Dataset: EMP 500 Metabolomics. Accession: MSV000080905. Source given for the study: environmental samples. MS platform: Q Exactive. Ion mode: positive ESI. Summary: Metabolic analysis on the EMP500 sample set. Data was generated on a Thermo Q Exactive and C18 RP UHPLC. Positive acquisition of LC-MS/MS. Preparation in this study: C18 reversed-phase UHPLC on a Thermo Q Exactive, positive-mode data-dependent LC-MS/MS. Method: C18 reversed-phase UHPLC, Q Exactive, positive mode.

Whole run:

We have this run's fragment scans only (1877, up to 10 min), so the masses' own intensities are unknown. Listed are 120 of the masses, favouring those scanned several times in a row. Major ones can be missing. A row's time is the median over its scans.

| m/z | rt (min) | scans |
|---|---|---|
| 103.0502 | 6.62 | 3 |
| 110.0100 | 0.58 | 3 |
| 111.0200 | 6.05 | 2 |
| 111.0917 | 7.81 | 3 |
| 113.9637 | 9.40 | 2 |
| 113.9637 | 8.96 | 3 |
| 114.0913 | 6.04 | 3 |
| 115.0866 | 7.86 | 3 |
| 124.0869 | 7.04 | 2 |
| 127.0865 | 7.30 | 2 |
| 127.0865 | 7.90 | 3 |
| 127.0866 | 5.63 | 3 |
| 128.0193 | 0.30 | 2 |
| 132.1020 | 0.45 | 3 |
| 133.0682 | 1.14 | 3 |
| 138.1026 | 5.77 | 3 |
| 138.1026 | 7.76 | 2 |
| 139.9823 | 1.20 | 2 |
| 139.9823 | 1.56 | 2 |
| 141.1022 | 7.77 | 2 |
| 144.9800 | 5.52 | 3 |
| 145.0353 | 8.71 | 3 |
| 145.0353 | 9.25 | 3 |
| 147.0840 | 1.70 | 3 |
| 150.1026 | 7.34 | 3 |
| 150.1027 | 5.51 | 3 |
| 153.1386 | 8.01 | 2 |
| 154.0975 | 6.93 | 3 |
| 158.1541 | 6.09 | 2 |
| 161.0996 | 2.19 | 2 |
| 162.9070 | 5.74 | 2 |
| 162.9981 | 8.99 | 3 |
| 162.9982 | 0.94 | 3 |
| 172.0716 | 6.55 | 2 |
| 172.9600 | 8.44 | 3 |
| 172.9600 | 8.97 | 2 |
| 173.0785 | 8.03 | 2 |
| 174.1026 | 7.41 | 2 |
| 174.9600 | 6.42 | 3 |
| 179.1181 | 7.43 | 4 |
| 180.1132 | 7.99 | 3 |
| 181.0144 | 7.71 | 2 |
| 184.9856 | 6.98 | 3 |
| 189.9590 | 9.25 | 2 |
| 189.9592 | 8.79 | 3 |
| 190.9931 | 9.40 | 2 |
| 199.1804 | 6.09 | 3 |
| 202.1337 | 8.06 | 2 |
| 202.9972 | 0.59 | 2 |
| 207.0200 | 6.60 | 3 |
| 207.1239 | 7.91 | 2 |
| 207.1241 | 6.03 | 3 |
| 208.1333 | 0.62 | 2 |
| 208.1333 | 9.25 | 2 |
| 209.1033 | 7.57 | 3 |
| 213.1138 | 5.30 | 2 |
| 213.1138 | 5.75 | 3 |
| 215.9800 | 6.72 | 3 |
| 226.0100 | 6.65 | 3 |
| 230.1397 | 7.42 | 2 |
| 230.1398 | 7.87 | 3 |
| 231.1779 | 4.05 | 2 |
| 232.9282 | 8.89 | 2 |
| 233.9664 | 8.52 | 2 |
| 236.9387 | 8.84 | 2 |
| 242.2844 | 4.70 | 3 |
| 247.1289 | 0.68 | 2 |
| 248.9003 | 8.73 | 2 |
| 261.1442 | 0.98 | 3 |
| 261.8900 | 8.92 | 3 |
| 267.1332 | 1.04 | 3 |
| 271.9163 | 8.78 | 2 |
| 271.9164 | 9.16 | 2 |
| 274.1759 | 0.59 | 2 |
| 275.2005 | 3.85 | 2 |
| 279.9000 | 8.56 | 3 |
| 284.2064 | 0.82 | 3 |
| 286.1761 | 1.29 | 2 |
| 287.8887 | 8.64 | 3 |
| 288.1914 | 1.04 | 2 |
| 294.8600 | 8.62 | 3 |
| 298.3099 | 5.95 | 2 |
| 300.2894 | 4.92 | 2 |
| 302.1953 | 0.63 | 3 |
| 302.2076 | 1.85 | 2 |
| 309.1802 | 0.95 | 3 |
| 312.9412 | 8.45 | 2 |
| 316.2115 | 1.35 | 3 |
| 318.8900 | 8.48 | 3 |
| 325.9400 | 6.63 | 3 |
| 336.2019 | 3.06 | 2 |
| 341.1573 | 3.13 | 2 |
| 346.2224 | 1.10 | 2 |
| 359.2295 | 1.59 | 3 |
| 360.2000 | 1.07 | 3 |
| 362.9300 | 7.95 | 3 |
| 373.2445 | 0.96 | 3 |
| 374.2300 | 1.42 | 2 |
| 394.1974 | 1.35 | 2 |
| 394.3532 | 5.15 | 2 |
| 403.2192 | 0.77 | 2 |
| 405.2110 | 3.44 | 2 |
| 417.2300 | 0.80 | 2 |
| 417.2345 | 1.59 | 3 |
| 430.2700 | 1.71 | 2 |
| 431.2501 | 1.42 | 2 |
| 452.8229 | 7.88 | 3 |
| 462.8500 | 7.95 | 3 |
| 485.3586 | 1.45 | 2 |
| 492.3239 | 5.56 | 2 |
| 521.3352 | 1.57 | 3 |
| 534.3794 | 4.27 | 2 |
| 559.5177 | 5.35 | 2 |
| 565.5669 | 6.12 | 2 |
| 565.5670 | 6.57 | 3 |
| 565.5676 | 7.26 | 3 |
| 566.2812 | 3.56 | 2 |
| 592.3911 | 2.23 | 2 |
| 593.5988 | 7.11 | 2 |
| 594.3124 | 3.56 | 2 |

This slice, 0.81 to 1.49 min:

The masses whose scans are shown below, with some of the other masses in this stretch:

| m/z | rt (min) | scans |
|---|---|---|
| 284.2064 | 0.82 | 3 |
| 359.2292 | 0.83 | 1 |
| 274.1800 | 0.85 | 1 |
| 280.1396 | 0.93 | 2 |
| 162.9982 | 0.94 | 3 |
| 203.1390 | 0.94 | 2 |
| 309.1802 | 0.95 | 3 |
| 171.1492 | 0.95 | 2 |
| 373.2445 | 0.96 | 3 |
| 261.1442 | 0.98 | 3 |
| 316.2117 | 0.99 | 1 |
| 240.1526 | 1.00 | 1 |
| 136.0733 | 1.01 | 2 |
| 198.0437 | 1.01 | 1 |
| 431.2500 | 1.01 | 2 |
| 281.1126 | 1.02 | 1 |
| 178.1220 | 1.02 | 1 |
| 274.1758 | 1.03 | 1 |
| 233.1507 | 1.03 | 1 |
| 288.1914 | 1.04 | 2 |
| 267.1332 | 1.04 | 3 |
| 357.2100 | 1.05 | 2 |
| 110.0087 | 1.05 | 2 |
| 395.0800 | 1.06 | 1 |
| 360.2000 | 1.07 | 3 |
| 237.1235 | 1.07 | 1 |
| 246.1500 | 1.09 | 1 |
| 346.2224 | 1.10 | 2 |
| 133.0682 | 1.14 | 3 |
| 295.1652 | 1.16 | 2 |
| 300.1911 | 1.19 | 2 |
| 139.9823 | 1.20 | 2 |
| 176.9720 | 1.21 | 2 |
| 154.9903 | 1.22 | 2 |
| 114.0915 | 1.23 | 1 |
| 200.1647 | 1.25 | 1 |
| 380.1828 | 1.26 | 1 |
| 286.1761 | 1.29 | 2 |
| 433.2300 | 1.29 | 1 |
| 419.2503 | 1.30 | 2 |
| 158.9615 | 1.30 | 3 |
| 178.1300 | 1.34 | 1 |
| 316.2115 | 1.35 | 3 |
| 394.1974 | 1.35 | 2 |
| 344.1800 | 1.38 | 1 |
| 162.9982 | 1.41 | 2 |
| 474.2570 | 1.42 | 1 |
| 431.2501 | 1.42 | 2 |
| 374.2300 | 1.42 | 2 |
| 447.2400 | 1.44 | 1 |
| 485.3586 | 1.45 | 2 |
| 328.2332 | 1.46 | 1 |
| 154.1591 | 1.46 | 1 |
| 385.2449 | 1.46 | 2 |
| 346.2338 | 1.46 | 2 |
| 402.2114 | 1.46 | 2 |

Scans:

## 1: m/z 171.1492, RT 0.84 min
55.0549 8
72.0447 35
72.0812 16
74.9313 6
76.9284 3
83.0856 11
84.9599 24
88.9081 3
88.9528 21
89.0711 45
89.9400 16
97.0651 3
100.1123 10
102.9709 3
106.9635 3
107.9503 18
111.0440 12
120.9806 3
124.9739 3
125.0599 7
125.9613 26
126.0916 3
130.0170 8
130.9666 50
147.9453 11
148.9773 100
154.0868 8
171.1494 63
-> Best ion formula, uncertain: C9H19N2O+. Some main peaks are unassigned, so the spectrum may be mixed.

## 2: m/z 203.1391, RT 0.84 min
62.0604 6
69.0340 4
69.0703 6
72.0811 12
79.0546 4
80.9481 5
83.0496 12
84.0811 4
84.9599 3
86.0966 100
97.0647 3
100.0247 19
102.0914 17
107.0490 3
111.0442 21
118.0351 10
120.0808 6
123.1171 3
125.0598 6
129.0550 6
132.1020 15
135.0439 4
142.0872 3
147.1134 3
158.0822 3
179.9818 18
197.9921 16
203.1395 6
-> Ion C9H19N2O3+, likely [M+H]+ of C9H18N2O3; structure open. Class: Carboxylic acids and derivatives.
Peak formulas, by exact mass: m/z 62.0604 C2H8NO+; m/z 69.0703 C5H9+; m/z 72.0811 C4H10N+; m/z 79.0546 C6H7+; m/z 83.0496 C5H7O+; m/z 86.0966 C5H12N+; m/z 102.0914 C5H12NO+; m/z 111.0442 C6H7O2+; m/z 120.0808 C8H10N+; m/z 125.0598 C7H9O2+; m/z 129.0550 C6H9O3+; m/z 132.1020 C6H14NO2+; m/z 203.1395 C9H19N2O3+ (precursor)
Ranked candidates for C9H18N2O3 [M+H]+: Ala-Ile, CCC(C)C(NC(=O)C(C)N)C(=O)O (5%); Leu-ala, CC(C)CC(N)C(=O)NC(C)C(=O)O (4%); Ala-Leu, CC(C)CC(NC(=O)C(C)N)C(=O)O (4%); not listed (87%)

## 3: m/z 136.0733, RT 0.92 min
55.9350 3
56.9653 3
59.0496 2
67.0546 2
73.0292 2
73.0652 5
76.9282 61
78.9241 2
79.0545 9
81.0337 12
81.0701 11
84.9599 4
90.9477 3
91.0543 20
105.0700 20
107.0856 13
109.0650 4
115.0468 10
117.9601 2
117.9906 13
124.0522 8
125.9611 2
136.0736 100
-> Composition C6H11NNaO+; not identified further. This ion alone may not settle the call.

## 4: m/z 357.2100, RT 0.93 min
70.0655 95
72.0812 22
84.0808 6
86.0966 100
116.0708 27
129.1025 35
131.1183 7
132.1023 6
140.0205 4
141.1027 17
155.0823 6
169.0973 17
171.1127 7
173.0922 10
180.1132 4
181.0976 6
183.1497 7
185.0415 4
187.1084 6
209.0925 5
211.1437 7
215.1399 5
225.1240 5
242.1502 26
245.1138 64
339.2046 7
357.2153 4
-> Low-mass fragments fit 173.0922 C7H13N2O3+, 141.1027 C7H13N2O+, 132.1023 C6H14NO2+, 131.1183 C6H15N2O+, 129.1025 C6H13N2O+, 116.0708 C5H10NO2+, 86.0966 C5H12N+, 84.0808 C5H10N+, 72.0812 C4H10N+, 70.0655 C4H8N+. Possible markers: 86.0966 (leucine or isoleucine immonium), 70.0655 (proline immonium).

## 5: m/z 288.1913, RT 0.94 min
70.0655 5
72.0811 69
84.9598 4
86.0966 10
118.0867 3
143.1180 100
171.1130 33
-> [M+H]+ of C13H25N3O4; probably Ala-Val-Val, CC(N)C(=O)NC(C(=O)NC(C(=O)O)C(C)C)C(C)C or a near isomer. Class: Polypeptides.
Peak formulas, by exact mass: m/z 70.0655 C4H8N+; m/z 72.0811 C4H10N+; m/z 86.0966 C5H12N+; m/z 143.1180 C7H15N2O+; m/z 171.1130 C8H15N2O2+

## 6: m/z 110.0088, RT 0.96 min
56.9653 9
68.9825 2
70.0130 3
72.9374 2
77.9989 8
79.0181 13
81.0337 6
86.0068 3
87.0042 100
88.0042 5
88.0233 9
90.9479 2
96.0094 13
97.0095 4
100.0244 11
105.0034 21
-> Likely magnesium adduct ion: MgC3H4NO2+.

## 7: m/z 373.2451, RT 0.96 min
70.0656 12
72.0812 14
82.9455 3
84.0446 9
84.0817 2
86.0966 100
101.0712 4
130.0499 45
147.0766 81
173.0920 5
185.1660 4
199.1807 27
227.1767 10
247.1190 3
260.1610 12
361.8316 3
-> Tentatively Ile-Ile-Gln, CCC(C)C(N)C(=O)NC(C(=O)NC(CCC(N)=O)C(=O)O)C(C)CC or a related isomer (C17H32N4O5, [M+H]+).
Peak formulas, by exact mass: m/z 70.0656 C4H8N+; m/z 72.0812 C4H10N+; m/z 84.0446 C4H6NO+; m/z 86.0966 C5H12N+; m/z 101.0712 C4H9N2O+; m/z 130.0499 C5H8NO3+; m/z 147.0766 C5H11N2O3+; m/z 173.0920 C7H13N2O3+; m/z 185.1660 C10H21N2O+; m/z 199.1807 C11H23N2O+; m/z 227.1767 C12H23N2O2+; m/z 260.1610 C11H22N3O4+
Ranked candidates for C17H32N4O5 [M+H]+: Ile-Ile-Gln, CCC(C)C(N)C(=O)NC(C(=O)NC(CCC(N)=O)C(=O)O)C(C)CC (12%); Ile-Leu-Gln, CCC(C)C(N)C(=O)NC(CC(C)C)C(=O)NC(CCC(N)=O)C(=O)O (4%); Leu-Leu-Gln, CC(C)CC(N)C(=O)NC(CC(C)C)C(=O)NC(CCC(N)=O)C(=O)O (3%); not listed (81%)

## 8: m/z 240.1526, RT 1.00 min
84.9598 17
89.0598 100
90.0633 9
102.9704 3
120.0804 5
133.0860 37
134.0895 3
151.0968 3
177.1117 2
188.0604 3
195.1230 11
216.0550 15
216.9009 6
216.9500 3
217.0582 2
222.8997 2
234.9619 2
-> Tentatively pentaethylene glycol, OCCOCCOCCOCCOCCO or a related isomer (C10H22O6, [M+H]+). The selected precursor is its M+1 isotope peak.

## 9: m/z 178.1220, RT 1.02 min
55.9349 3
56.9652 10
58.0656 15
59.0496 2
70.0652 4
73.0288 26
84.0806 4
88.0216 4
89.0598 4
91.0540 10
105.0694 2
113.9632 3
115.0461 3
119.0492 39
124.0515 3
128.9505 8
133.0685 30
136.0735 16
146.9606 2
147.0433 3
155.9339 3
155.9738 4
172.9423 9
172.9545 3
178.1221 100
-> Composition C11H16NO+; not identified further. This scan alone may not settle the call.

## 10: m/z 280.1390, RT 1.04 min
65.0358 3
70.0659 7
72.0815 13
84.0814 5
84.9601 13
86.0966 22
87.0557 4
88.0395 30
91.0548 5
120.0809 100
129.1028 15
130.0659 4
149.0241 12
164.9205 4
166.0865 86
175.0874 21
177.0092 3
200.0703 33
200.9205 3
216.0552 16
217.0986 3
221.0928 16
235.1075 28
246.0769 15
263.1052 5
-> Best ion formula, uncertain: C11H22NO7+. This ion alone may not settle the call.
Peak formulas, by exact mass: m/z 70.0659 C4H8N+; m/z 72.0815 C4H10N+; m/z 84.0814 C5H10N+; m/z 86.0966 C5H12N+; m/z 88.0395 C3H6NO2+; m/z 91.0548 C7H7+; m/z 120.0809 C8H10N+; m/z 130.0659 C9H8N+; m/z 149.0241 C8H5O3+; m/z 166.0865 C9H12NO2+

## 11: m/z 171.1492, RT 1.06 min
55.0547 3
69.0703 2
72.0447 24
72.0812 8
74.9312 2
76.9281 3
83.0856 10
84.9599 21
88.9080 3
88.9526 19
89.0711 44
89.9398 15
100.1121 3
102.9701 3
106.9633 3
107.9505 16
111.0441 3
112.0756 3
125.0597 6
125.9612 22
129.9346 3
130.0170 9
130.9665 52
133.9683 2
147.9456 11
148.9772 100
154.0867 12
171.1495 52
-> Best ion formula, uncertain: C9H19N2O+. Some main peaks are unassigned, so the spectrum may be mixed.

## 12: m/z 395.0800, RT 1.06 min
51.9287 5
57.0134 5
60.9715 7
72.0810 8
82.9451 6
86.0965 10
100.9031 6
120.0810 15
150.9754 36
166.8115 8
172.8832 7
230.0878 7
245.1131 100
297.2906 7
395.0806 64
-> Low-mass fragments fit 120.0810 C8H10N+, 86.0965 C5H12N+, 72.0810 C4H10N+.

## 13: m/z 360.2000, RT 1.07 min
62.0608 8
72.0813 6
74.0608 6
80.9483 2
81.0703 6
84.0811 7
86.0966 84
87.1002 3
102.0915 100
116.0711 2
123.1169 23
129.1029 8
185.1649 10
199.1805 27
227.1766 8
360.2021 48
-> Best ion formula, uncertain: C17H30NO7+. This scan alone may not settle the call.
Peak formulas, by exact mass: m/z 62.0608 C2H8NO+; m/z 72.0813 C4H10N+; m/z 74.0608 C3H8NO+; m/z 81.0703 C6H9+; m/z 84.0811 C5H10N+; m/z 86.0966 C5H12N+; m/z 102.0915 C5H12NO+; m/z 123.1169 C9H15+; m/z 360.2021 C17H30NO7+ (precursor)

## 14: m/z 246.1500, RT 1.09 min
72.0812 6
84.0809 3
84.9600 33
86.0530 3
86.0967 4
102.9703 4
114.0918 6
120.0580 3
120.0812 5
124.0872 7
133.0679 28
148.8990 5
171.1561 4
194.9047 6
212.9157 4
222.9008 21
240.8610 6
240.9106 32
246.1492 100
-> Low-mass fragments fit 120.0812 C8H10N+, 114.0918 C6H12NO+, 86.0967 C5H12N+, 84.0809 C5H10N+, 72.0812 C4H10N+.

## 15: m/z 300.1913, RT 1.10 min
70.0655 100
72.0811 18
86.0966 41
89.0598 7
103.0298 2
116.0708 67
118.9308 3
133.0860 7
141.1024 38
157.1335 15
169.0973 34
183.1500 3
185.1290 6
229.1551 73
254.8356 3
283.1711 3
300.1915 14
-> Tentatively Ala-Pro-Ile, CCC(C)C(NC(=O)C1CCCN1C(=O)C(C)N)C(=O)O or a related isomer (C14H25N3O4, [M+H]+).
Peak formulas, by exact mass: m/z 70.0655 C4H8N+; m/z 72.0811 C4H10N+; m/z 86.0966 C5H12N+; m/z 116.0708 C5H10NO2+; m/z 141.1024 C7H13N2O+; m/z 157.1335 C8H17N2O+; m/z 169.0973 C8H13N2O2+; m/z 185.1290 C9H17N2O2+; m/z 229.1551 C11H21N2O3+; m/z 300.1915 C14H26N3O4+ (precursor)
Ranked candidates for C14H25N3O4 [M+H]+: Ala-Pro-Ile, CCC(C)C(NC(=O)C1CCCN1C(=O)C(C)N)C(=O)O (29%); Ala-Ile-Pro, CCC(C)C(NC(=O)C(C)N)C(=O)N1CCCC1C(=O)O (9%); Ala-Pro-Leu, CC(C)CC(NC(=O)C1CCCN1C(=O)C(C)N)C(=O)O (6%); Ala-Leu-Pro, CC(C)CC(NC(=O)C(C)N)C(=O)N1CCCC1C(=O)O (4%); not listed (52%)

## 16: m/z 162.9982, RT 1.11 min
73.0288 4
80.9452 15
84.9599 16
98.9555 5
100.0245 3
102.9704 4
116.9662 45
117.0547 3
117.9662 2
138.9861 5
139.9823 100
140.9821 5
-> Likely inorganic or metal-containing ion.

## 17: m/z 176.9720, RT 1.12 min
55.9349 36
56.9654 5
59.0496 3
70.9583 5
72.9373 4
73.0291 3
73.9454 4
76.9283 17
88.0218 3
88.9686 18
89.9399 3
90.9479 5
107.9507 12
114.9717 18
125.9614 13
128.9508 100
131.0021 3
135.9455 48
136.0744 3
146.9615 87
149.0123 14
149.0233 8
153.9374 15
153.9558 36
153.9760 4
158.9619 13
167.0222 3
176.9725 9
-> Likely inorganic or metal-containing ion.

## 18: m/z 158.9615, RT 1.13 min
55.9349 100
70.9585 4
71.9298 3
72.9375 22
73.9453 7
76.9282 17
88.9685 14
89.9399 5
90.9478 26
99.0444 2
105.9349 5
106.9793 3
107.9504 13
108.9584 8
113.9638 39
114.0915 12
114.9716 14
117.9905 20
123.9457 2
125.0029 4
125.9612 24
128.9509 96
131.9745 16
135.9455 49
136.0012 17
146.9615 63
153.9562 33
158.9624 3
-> Likely salt cluster ion.

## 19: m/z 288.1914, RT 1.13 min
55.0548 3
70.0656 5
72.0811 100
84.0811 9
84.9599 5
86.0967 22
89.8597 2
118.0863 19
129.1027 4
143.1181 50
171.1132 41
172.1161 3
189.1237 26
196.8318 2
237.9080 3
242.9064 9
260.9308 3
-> Tentatively Val-Ala-Val, CC(NC(=O)C(N)C(C)C)C(=O)NC(C(=O)O)C(C)C or a related isomer (C13H25N3O4, [M+H]+).
Peak formulas, by exact mass: m/z 70.0656 C4H8N+; m/z 72.0811 C4H10N+; m/z 84.0811 C5H10N+; m/z 86.0967 C5H12N+; m/z 118.0863 C5H12NO2+; m/z 129.1027 C6H13N2O+; m/z 143.1181 C7H15N2O+; m/z 171.1132 C8H15N2O2+; m/z 189.1237 C8H17N2O3+

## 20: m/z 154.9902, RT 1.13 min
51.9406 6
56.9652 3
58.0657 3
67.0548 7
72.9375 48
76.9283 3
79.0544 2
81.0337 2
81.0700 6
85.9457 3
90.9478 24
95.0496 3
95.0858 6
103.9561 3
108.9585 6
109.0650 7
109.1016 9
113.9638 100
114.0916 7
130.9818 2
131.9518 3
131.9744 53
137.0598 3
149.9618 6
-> Likely inorganic or metal-containing ion.

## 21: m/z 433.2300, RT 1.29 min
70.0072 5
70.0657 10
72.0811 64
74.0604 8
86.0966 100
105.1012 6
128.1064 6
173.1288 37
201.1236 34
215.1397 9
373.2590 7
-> Best ion formula, uncertain: C18H33N4O8+.
Peak formulas, by exact mass: m/z 70.0657 C4H8N+; m/z 72.0811 C4H10N+; m/z 74.0604 C3H8NO+; m/z 86.0966 C5H12N+; m/z 128.1064 C7H14NO+; m/z 173.1288 C8H17N2O2+; m/z 201.1236 C9H17N2O3+; m/z 215.1397 C10H19N2O3+

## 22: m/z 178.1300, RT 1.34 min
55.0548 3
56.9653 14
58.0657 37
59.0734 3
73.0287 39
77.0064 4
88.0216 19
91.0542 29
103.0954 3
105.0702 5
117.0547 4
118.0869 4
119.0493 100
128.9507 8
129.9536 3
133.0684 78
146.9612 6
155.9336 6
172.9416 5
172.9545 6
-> Unassigned.

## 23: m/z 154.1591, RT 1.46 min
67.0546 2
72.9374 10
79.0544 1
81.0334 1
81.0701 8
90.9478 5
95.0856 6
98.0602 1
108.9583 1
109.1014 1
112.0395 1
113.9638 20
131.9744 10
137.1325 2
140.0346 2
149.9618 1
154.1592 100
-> Best ion formula, uncertain: C10H20N+.

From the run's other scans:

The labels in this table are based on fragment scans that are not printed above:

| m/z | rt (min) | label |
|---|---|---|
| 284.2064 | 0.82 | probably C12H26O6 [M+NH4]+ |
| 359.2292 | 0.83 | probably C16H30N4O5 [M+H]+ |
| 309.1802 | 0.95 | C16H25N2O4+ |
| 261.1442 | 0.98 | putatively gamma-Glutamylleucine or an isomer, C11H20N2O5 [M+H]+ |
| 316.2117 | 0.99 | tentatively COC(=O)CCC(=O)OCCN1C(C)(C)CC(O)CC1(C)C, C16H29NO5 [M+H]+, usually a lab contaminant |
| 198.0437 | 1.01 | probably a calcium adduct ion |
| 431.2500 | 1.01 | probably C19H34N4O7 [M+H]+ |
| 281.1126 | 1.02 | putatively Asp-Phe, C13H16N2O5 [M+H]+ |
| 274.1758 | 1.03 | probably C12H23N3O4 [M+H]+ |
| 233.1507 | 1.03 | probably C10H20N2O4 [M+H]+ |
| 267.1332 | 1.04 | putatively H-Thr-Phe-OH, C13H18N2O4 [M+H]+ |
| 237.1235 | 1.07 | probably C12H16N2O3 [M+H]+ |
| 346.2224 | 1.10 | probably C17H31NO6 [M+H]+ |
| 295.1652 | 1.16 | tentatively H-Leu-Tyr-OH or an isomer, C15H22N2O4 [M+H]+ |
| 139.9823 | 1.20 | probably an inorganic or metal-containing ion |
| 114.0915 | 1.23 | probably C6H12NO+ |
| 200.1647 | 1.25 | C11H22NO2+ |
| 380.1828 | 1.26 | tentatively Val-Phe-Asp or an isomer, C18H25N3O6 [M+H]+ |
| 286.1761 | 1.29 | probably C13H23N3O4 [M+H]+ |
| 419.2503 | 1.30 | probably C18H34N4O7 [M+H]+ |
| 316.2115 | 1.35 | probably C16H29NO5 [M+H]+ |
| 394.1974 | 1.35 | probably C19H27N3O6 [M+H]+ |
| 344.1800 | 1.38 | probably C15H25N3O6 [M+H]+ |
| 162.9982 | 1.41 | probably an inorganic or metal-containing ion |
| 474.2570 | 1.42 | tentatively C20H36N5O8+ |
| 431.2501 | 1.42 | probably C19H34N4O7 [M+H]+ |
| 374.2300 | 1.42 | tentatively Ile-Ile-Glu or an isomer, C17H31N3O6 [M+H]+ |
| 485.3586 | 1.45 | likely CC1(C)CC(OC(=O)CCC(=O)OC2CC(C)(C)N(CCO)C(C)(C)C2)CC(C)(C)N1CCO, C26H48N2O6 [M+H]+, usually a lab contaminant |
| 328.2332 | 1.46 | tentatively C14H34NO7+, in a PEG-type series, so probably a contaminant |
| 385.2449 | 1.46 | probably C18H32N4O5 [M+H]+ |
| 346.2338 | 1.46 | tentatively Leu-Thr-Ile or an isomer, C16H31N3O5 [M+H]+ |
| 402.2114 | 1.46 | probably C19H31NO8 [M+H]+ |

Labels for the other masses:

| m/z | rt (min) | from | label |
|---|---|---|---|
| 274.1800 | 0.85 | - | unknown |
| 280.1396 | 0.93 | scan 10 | tentatively C11H22NO7+ |
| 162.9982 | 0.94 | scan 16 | probably an inorganic or metal-containing ion |
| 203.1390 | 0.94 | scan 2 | probably C9H18N2O3 [M+H]+ |
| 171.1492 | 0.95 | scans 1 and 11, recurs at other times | tentatively C9H19N2O+ (the spectrum may be mixed) (perhaps background, or a peak's tail) |
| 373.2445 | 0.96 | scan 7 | tentatively Ile-Ile-Gln or an isomer, C17H32N4O5 [M+H]+ |
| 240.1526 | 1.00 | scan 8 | perhaps an isotope peak of C10H23O6+ |
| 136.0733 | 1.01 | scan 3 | probably C6H11NNaO+ |
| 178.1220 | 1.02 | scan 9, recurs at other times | probably C11H16NO+ (perhaps background, or a peak's tail) |
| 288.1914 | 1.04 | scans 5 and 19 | likely Ala-Val-Val or an isomer, C13H25N3O4 [M+H]+ |
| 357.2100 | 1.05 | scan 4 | unknown |
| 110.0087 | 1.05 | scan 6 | probably a magnesium adduct ion |
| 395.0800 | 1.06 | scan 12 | unknown |
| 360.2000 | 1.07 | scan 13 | tentatively C17H30NO7+ |
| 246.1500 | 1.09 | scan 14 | unknown |
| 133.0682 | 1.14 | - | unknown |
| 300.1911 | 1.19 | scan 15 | tentatively Ala-Pro-Ile or an isomer, C14H25N3O4 [M+H]+ |
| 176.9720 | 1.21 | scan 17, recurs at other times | probably an inorganic or metal-containing ion (perhaps background, or a peak's tail) |
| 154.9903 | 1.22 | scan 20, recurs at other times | probably an inorganic or metal-containing ion (perhaps background, or a peak's tail) |
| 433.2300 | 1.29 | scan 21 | tentatively C18H33N4O8+ |
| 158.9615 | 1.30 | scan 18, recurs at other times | probably a salt cluster ion (perhaps background, or a peak's tail) |
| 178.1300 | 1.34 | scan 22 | unknown |
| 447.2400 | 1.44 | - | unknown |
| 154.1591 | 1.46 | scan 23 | tentatively C10H20N+ |